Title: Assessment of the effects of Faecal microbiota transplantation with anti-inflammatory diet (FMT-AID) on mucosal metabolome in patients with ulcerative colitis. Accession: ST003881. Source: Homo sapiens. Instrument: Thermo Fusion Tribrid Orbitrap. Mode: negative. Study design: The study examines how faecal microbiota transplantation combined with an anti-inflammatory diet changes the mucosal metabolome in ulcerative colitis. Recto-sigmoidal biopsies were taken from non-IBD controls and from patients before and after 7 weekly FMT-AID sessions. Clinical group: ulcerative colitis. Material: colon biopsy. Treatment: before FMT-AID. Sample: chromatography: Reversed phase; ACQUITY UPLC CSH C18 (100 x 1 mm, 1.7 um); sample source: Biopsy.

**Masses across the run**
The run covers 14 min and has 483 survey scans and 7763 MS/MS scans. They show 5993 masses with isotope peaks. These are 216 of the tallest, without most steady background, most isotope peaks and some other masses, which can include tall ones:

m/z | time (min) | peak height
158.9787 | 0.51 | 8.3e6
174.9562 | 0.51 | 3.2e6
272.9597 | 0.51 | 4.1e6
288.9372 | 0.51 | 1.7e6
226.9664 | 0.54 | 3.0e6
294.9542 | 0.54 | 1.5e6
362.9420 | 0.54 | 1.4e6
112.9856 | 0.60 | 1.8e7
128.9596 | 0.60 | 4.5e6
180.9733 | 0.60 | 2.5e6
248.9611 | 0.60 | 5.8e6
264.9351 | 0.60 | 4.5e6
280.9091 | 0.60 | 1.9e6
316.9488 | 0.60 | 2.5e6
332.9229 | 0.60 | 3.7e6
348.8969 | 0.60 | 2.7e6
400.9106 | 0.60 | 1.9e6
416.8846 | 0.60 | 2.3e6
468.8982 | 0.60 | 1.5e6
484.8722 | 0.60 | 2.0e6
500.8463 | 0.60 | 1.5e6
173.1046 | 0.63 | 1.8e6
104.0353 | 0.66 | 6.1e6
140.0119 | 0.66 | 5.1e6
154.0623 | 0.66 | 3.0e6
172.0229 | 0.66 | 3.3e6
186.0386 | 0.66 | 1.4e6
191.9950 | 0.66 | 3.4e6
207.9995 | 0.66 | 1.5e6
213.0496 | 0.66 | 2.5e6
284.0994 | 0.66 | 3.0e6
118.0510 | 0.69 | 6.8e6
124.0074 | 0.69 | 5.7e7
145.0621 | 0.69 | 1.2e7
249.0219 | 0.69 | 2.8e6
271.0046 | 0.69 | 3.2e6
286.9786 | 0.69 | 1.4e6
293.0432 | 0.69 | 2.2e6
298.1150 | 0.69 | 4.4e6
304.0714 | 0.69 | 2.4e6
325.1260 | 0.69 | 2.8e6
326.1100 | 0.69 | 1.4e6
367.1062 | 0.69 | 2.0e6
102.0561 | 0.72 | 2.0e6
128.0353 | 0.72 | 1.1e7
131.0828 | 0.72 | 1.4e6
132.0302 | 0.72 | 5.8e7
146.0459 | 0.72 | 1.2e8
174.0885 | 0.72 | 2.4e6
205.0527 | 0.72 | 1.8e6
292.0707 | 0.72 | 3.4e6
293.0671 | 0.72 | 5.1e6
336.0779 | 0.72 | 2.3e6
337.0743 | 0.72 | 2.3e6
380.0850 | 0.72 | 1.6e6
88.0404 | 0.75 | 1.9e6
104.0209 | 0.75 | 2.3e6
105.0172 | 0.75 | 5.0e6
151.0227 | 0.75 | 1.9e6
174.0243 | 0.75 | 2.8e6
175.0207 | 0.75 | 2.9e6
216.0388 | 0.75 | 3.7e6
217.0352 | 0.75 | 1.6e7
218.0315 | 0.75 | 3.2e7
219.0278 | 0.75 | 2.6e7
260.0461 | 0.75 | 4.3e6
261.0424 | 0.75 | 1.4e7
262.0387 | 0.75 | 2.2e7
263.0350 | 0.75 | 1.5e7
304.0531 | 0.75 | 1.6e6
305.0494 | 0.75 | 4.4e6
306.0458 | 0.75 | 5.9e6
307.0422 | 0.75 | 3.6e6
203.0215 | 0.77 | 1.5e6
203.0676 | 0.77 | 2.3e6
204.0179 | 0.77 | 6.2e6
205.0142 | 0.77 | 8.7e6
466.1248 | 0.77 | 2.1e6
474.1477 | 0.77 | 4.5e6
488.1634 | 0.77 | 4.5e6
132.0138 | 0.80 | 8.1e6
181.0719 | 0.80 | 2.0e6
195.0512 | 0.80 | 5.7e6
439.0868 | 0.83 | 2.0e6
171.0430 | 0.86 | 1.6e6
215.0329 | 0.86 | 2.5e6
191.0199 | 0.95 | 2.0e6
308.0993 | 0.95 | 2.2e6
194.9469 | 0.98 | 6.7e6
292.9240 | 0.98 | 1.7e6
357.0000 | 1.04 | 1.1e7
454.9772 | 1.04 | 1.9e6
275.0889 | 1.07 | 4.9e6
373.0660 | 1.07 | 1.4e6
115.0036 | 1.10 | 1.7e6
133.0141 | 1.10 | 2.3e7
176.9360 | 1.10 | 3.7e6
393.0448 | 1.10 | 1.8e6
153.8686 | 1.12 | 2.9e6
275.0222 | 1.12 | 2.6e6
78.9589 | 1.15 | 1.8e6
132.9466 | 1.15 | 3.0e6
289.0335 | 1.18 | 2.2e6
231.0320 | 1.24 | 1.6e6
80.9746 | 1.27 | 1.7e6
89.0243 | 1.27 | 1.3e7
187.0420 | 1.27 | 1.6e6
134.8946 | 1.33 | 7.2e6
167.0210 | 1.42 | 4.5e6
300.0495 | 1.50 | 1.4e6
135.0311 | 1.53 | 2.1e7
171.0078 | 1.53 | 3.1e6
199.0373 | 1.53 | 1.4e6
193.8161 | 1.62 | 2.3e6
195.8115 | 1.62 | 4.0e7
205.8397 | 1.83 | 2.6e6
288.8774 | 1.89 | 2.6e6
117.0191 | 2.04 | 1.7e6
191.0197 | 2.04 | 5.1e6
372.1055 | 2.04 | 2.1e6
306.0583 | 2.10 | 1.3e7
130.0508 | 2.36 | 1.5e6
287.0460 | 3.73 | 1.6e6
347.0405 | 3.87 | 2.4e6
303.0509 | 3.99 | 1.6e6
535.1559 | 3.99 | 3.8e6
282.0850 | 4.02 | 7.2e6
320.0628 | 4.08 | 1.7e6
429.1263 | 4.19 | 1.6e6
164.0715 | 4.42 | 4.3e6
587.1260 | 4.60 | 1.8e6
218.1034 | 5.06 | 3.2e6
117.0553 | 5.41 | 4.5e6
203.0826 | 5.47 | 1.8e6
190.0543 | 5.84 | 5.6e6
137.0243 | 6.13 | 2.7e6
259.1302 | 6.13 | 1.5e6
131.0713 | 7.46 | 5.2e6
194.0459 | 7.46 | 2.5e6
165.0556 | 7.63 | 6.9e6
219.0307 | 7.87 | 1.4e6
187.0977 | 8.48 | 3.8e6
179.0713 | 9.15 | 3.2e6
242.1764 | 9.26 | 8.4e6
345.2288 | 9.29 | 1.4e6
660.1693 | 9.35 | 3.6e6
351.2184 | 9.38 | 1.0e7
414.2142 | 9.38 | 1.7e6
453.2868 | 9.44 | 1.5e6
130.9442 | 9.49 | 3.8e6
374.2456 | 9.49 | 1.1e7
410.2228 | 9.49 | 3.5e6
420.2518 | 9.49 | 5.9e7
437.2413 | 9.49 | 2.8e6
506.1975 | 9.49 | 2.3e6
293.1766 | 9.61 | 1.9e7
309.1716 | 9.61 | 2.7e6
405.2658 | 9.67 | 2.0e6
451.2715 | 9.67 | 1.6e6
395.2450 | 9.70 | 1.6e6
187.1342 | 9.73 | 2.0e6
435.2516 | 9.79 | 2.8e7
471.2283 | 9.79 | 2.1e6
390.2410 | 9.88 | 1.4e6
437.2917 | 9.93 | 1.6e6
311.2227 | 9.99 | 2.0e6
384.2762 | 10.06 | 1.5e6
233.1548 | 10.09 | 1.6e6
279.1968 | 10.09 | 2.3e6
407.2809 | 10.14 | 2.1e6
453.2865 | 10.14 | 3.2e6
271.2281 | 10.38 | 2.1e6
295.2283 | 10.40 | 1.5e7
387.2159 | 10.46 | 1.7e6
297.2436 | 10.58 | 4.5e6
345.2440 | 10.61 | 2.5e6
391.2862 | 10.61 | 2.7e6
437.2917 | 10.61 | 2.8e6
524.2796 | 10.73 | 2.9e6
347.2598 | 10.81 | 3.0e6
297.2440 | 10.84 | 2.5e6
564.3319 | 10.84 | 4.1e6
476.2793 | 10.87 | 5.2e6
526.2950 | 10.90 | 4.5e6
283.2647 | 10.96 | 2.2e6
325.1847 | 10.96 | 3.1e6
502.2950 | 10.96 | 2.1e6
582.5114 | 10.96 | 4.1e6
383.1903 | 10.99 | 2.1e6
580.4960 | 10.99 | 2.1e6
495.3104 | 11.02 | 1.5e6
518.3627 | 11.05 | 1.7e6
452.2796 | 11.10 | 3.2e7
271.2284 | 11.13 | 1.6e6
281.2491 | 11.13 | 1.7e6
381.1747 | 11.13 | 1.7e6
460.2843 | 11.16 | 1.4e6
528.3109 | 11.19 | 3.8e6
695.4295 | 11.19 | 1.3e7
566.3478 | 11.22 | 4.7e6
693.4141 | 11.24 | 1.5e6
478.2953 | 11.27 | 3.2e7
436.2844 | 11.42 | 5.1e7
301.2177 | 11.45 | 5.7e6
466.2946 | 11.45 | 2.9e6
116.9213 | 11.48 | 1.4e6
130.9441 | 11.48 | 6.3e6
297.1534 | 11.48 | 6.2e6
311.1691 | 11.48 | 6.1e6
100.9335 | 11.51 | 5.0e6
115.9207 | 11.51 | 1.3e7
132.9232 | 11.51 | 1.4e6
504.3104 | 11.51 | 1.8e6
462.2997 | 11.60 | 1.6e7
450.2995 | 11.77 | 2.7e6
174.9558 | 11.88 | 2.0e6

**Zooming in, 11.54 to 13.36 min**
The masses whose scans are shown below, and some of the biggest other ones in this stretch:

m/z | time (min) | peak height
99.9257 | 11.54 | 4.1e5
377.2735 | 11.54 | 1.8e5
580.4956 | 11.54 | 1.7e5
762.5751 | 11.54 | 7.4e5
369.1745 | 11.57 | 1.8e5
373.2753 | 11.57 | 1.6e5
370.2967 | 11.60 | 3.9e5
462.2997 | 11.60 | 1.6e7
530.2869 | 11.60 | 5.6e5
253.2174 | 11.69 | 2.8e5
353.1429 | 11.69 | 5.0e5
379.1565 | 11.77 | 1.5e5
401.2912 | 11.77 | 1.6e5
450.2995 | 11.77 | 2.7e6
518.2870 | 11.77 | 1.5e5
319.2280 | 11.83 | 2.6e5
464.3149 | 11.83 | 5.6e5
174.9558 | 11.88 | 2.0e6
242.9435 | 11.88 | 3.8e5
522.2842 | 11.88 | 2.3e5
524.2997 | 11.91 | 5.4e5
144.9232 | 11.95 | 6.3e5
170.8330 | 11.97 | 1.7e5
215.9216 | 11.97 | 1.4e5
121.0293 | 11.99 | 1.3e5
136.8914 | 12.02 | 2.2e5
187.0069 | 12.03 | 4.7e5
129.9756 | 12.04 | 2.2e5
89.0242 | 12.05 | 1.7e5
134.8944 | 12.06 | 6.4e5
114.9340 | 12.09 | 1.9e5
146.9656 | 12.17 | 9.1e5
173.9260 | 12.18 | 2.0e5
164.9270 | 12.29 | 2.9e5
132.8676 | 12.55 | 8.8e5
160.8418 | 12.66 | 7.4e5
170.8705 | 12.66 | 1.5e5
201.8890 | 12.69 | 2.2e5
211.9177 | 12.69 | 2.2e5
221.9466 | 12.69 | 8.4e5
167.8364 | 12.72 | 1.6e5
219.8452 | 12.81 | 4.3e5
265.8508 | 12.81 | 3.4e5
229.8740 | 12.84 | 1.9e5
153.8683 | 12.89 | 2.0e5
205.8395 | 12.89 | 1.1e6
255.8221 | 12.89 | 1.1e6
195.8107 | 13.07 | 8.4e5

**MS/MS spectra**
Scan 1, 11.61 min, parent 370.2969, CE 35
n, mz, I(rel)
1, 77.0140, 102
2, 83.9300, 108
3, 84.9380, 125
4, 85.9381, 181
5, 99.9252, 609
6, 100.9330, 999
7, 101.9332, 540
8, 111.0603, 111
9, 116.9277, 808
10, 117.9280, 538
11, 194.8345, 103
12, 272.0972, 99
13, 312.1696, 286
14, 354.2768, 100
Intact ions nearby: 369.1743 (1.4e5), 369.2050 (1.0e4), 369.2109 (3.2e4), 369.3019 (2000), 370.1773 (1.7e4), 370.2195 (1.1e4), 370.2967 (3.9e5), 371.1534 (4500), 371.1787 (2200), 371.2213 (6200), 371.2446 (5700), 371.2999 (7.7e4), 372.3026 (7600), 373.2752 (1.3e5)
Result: Tentative composition C21H40NO4-. A better scan would help confirm this. Much of the strong signal is not assigned to this ion.

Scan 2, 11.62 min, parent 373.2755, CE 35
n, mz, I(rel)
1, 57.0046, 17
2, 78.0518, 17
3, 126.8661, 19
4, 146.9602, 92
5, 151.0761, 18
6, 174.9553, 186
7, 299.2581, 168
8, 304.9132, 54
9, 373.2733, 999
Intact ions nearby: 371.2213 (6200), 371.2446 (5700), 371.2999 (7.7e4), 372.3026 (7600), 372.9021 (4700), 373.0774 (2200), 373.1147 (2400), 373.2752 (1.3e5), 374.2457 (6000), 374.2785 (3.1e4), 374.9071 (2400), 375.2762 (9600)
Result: Tentative composition C24H37O3-.

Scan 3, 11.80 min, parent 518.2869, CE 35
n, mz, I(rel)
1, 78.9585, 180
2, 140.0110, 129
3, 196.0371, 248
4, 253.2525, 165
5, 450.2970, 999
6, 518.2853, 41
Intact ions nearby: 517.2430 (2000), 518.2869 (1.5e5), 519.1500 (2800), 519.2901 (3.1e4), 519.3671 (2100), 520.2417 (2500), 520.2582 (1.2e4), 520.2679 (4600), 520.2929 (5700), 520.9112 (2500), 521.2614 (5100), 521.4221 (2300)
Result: Tentatively the lipid LPE O-17:1 (C22H46NO6P, [M-H+HCOONa]-). Another ion of the same compound would help confirm this. (p = 0.51).
Peaks: 518.2853 precursor | 450.2970 C22H45NO6P- loss of CHNaO2 | 253.2525 C17H33O- | 78.9585 O3P-

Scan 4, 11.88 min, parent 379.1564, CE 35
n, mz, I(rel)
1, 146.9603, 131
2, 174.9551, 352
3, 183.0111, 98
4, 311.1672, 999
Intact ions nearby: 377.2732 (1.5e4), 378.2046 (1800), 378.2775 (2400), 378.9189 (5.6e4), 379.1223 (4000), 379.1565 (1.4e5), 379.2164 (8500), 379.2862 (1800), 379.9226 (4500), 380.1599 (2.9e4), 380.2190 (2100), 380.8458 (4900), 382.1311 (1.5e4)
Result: Likely formula C17H28O3S ([M-H+HCOONa]-, ion C18H28NaO5S-). (p = 0.89). Class: Benzene and substituted derivatives. Another ion of the same compound would help confirm this.
Peaks: 311.1672 C17H27O3S- loss of CHNaO2 | 183.0111 C8H7O3S- loss of C10H21NaO2

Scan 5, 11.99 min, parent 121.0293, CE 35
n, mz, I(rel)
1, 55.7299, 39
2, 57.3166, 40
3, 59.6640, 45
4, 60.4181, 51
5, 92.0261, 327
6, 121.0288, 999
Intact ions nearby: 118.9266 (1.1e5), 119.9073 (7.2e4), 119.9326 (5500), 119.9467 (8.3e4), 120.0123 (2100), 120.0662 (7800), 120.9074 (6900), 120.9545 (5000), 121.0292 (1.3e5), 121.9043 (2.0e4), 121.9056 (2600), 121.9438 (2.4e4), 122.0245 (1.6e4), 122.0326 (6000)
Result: Likely formula C7H6O2 ([M-H]-, ion C7H5O2-). A better scan would help confirm this. (p = 0.71).
Candidates for C7H6O2 [M-H]-, with the chance of each: 31% 4-hydroxybenzaldehyde, O=Cc1ccc(O)cc1 | 7% 2-Hydroxybenzaldehyde, O=Cc1ccccc1O | 62% other
Peaks: 121.0288 precursor | 92.0261 C6H4O-•

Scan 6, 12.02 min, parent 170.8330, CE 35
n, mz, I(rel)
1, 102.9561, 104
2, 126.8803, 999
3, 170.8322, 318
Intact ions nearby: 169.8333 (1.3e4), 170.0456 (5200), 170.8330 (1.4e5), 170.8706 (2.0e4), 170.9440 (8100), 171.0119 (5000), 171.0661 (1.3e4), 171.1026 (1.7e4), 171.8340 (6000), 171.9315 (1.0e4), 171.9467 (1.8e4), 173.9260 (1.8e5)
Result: Likely inorganic or metal-containing ion. A better scan would help confirm this. (p = 0.78)

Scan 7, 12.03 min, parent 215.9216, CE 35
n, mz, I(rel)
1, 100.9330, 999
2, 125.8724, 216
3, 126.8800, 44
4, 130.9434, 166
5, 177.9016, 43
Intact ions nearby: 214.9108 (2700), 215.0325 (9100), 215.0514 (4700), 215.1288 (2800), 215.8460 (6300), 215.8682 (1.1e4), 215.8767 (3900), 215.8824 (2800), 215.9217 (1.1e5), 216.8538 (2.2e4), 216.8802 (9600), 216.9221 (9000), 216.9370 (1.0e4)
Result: Likely inorganic or metal-containing ion. (p = 0.80)

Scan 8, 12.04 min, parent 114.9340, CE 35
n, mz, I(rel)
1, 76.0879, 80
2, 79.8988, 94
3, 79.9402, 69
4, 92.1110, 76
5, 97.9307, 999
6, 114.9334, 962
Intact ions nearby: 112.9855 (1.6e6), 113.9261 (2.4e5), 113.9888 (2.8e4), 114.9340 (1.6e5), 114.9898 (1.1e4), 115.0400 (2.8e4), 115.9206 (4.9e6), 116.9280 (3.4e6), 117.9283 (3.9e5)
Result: Likely inorganic or metal-containing ion. (p = 0.65)

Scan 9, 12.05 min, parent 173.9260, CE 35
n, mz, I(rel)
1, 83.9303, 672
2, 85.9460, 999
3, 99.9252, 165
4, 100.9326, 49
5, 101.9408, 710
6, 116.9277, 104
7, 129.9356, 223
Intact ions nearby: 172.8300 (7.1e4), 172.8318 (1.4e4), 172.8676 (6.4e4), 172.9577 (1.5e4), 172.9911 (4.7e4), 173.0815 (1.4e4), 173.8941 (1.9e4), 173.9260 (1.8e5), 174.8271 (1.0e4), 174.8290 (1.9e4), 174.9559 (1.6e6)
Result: Likely inorganic or metal-containing ion. (p = 0.80)

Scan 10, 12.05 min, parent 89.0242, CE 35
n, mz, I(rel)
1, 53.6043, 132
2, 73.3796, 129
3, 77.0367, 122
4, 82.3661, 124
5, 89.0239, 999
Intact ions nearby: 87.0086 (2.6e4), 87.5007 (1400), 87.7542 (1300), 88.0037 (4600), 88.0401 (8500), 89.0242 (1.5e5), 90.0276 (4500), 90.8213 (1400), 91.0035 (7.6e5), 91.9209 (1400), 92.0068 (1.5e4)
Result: Composition C3H5O3-; not identified further. A better scan would help confirm this.

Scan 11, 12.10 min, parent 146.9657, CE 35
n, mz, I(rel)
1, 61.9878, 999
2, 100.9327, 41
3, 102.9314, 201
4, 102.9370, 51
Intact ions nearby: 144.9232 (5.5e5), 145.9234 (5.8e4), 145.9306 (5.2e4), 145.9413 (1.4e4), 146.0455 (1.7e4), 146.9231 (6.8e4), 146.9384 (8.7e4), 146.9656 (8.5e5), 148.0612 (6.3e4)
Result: Likely inorganic or metal-containing ion. A better scan would help confirm this. (p = 0.78)

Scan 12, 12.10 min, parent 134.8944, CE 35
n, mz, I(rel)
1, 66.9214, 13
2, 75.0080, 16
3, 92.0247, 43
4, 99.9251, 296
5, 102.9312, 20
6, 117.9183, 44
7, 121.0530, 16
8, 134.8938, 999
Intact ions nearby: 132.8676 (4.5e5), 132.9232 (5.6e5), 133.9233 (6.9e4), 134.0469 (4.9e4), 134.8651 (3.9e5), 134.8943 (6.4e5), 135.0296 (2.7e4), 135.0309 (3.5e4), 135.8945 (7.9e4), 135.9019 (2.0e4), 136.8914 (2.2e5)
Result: Likely inorganic or metal-containing ion. (p = 0.80)

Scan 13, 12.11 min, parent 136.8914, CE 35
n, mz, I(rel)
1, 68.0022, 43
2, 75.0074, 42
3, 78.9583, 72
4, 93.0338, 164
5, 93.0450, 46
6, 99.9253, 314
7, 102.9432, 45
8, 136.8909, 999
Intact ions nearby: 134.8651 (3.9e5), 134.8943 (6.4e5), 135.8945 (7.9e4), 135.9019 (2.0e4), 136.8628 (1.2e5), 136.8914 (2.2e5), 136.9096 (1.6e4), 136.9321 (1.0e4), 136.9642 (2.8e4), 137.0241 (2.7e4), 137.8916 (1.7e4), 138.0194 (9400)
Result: Likely inorganic or metal-containing ion. A better scan would help confirm this. (p = 0.78) The spectrum may be mixed.

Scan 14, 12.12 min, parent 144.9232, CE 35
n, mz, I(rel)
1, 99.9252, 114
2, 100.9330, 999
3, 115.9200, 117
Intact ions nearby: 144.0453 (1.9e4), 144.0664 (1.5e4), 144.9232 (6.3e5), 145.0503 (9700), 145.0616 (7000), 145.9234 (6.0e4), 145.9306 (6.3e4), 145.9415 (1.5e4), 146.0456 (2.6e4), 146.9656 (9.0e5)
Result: Likely inorganic or metal-containing ion. (p = 0.80)

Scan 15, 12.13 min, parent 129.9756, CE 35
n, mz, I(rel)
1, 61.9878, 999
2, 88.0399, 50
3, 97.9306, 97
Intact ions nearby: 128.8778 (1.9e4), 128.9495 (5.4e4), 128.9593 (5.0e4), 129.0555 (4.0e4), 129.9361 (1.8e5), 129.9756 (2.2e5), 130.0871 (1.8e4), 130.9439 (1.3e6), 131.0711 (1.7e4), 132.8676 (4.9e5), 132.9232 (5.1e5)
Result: Likely inorganic or metal-containing ion. A better scan would help confirm this. (p = 0.77)

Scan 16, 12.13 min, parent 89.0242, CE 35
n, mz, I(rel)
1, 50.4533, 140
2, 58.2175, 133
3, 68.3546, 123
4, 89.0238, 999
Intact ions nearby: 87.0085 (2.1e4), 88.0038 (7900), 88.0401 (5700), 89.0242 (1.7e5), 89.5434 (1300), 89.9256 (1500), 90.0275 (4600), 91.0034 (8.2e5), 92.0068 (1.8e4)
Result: Composition C3H5O3-; not identified further. A better scan would help confirm this.

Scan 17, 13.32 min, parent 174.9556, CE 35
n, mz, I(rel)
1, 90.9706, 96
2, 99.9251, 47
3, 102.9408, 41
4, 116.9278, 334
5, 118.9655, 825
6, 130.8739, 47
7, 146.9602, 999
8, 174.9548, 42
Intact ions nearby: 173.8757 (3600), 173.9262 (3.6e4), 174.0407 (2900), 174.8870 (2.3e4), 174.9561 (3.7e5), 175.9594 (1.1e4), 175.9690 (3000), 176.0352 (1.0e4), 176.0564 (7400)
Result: Probably not a sample metabolite as such: calcium adduct ion, CaC3H3O6-. (p = 0.89)

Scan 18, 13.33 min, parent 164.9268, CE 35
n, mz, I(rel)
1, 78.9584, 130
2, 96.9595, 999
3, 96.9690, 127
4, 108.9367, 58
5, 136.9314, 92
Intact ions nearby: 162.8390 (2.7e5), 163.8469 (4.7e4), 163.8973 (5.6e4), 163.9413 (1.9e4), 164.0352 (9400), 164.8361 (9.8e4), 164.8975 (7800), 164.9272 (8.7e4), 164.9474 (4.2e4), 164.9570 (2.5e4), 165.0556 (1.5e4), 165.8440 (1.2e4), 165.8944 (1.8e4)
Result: Likely inorganic or metal-containing ion. (p = 0.80) The spectrum may be mixed.

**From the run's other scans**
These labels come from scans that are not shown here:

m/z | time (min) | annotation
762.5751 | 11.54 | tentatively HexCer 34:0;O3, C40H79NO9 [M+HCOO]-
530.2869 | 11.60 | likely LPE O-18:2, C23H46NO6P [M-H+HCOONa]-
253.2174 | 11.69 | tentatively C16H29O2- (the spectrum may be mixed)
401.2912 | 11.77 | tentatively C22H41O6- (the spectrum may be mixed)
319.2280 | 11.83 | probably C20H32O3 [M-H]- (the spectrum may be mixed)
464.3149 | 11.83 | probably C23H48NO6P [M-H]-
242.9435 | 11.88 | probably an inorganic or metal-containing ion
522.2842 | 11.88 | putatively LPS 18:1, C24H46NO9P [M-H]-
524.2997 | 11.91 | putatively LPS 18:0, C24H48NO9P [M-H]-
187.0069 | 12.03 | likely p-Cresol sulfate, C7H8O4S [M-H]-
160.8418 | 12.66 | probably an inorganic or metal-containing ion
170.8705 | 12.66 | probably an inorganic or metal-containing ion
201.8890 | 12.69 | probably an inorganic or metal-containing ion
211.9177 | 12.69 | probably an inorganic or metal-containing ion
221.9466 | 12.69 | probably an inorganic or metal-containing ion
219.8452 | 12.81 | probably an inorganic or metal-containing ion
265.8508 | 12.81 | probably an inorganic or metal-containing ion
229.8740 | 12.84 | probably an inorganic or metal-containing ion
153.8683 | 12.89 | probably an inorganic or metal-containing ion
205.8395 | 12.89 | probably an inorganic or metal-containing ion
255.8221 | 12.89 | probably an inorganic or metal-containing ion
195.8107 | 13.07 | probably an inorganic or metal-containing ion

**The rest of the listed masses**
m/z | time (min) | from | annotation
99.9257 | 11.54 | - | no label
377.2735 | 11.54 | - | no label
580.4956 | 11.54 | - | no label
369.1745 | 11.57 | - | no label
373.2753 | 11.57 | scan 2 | tentatively C24H37O3-
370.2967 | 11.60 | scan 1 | tentatively C21H40NO4- (the spectrum may be mixed)
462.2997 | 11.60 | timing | probably [M-H]- of the molecule that gives 530.2869 (likely LPE O-18:2)
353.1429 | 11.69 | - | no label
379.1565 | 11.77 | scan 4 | probably C17H28O3S [M-H+HCOONa]-
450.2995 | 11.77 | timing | probably [M-H]- of the molecule that gives 518.2870 (tentatively LPE O-17:1)
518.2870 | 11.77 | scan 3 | tentatively LPE O-17:1, C22H46NO6P [M-H+HCOONa]-
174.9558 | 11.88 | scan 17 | probably a calcium adduct ion
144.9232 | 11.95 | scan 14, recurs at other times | probably an inorganic or metal-containing ion (perhaps background, or a peak's tail)
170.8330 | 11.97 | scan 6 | probably an inorganic or metal-containing ion
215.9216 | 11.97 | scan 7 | probably an inorganic or metal-containing ion
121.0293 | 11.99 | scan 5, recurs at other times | probably C7H6O2 [M-H]- (perhaps background, or a peak's tail)
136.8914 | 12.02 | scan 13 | probably an inorganic or metal-containing ion
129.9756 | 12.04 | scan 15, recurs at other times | probably an inorganic or metal-containing ion (perhaps background, or a peak's tail)
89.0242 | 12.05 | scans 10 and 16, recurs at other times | probably C3H5O3- (perhaps background, or a peak's tail)
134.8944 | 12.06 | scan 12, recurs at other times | probably an inorganic or metal-containing ion (perhaps background, or a peak's tail)
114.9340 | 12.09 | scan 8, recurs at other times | probably an inorganic or metal-containing ion (perhaps background, or a peak's tail)
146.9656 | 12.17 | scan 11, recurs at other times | probably an inorganic or metal-containing ion (perhaps background, or a peak's tail)
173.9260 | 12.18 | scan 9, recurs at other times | probably an inorganic or metal-containing ion (perhaps background, or a peak's tail)
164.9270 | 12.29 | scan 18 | probably an inorganic or metal-containing ion
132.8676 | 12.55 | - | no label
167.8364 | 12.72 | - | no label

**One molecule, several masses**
- At 11.60 min, 2 masses probably come from one molecule, likely LPE O-18:2 (C23H46NO6P): 530.2869 [M-H+HCOONa]- and 462.2997 [M-H]-.
- At 11.77 min, 2 masses probably come from one molecule, tentatively LPE O-17:1 (C22H46NO6P): 518.2870 [M-H+HCOONa]- and 450.2995 [M-H]-.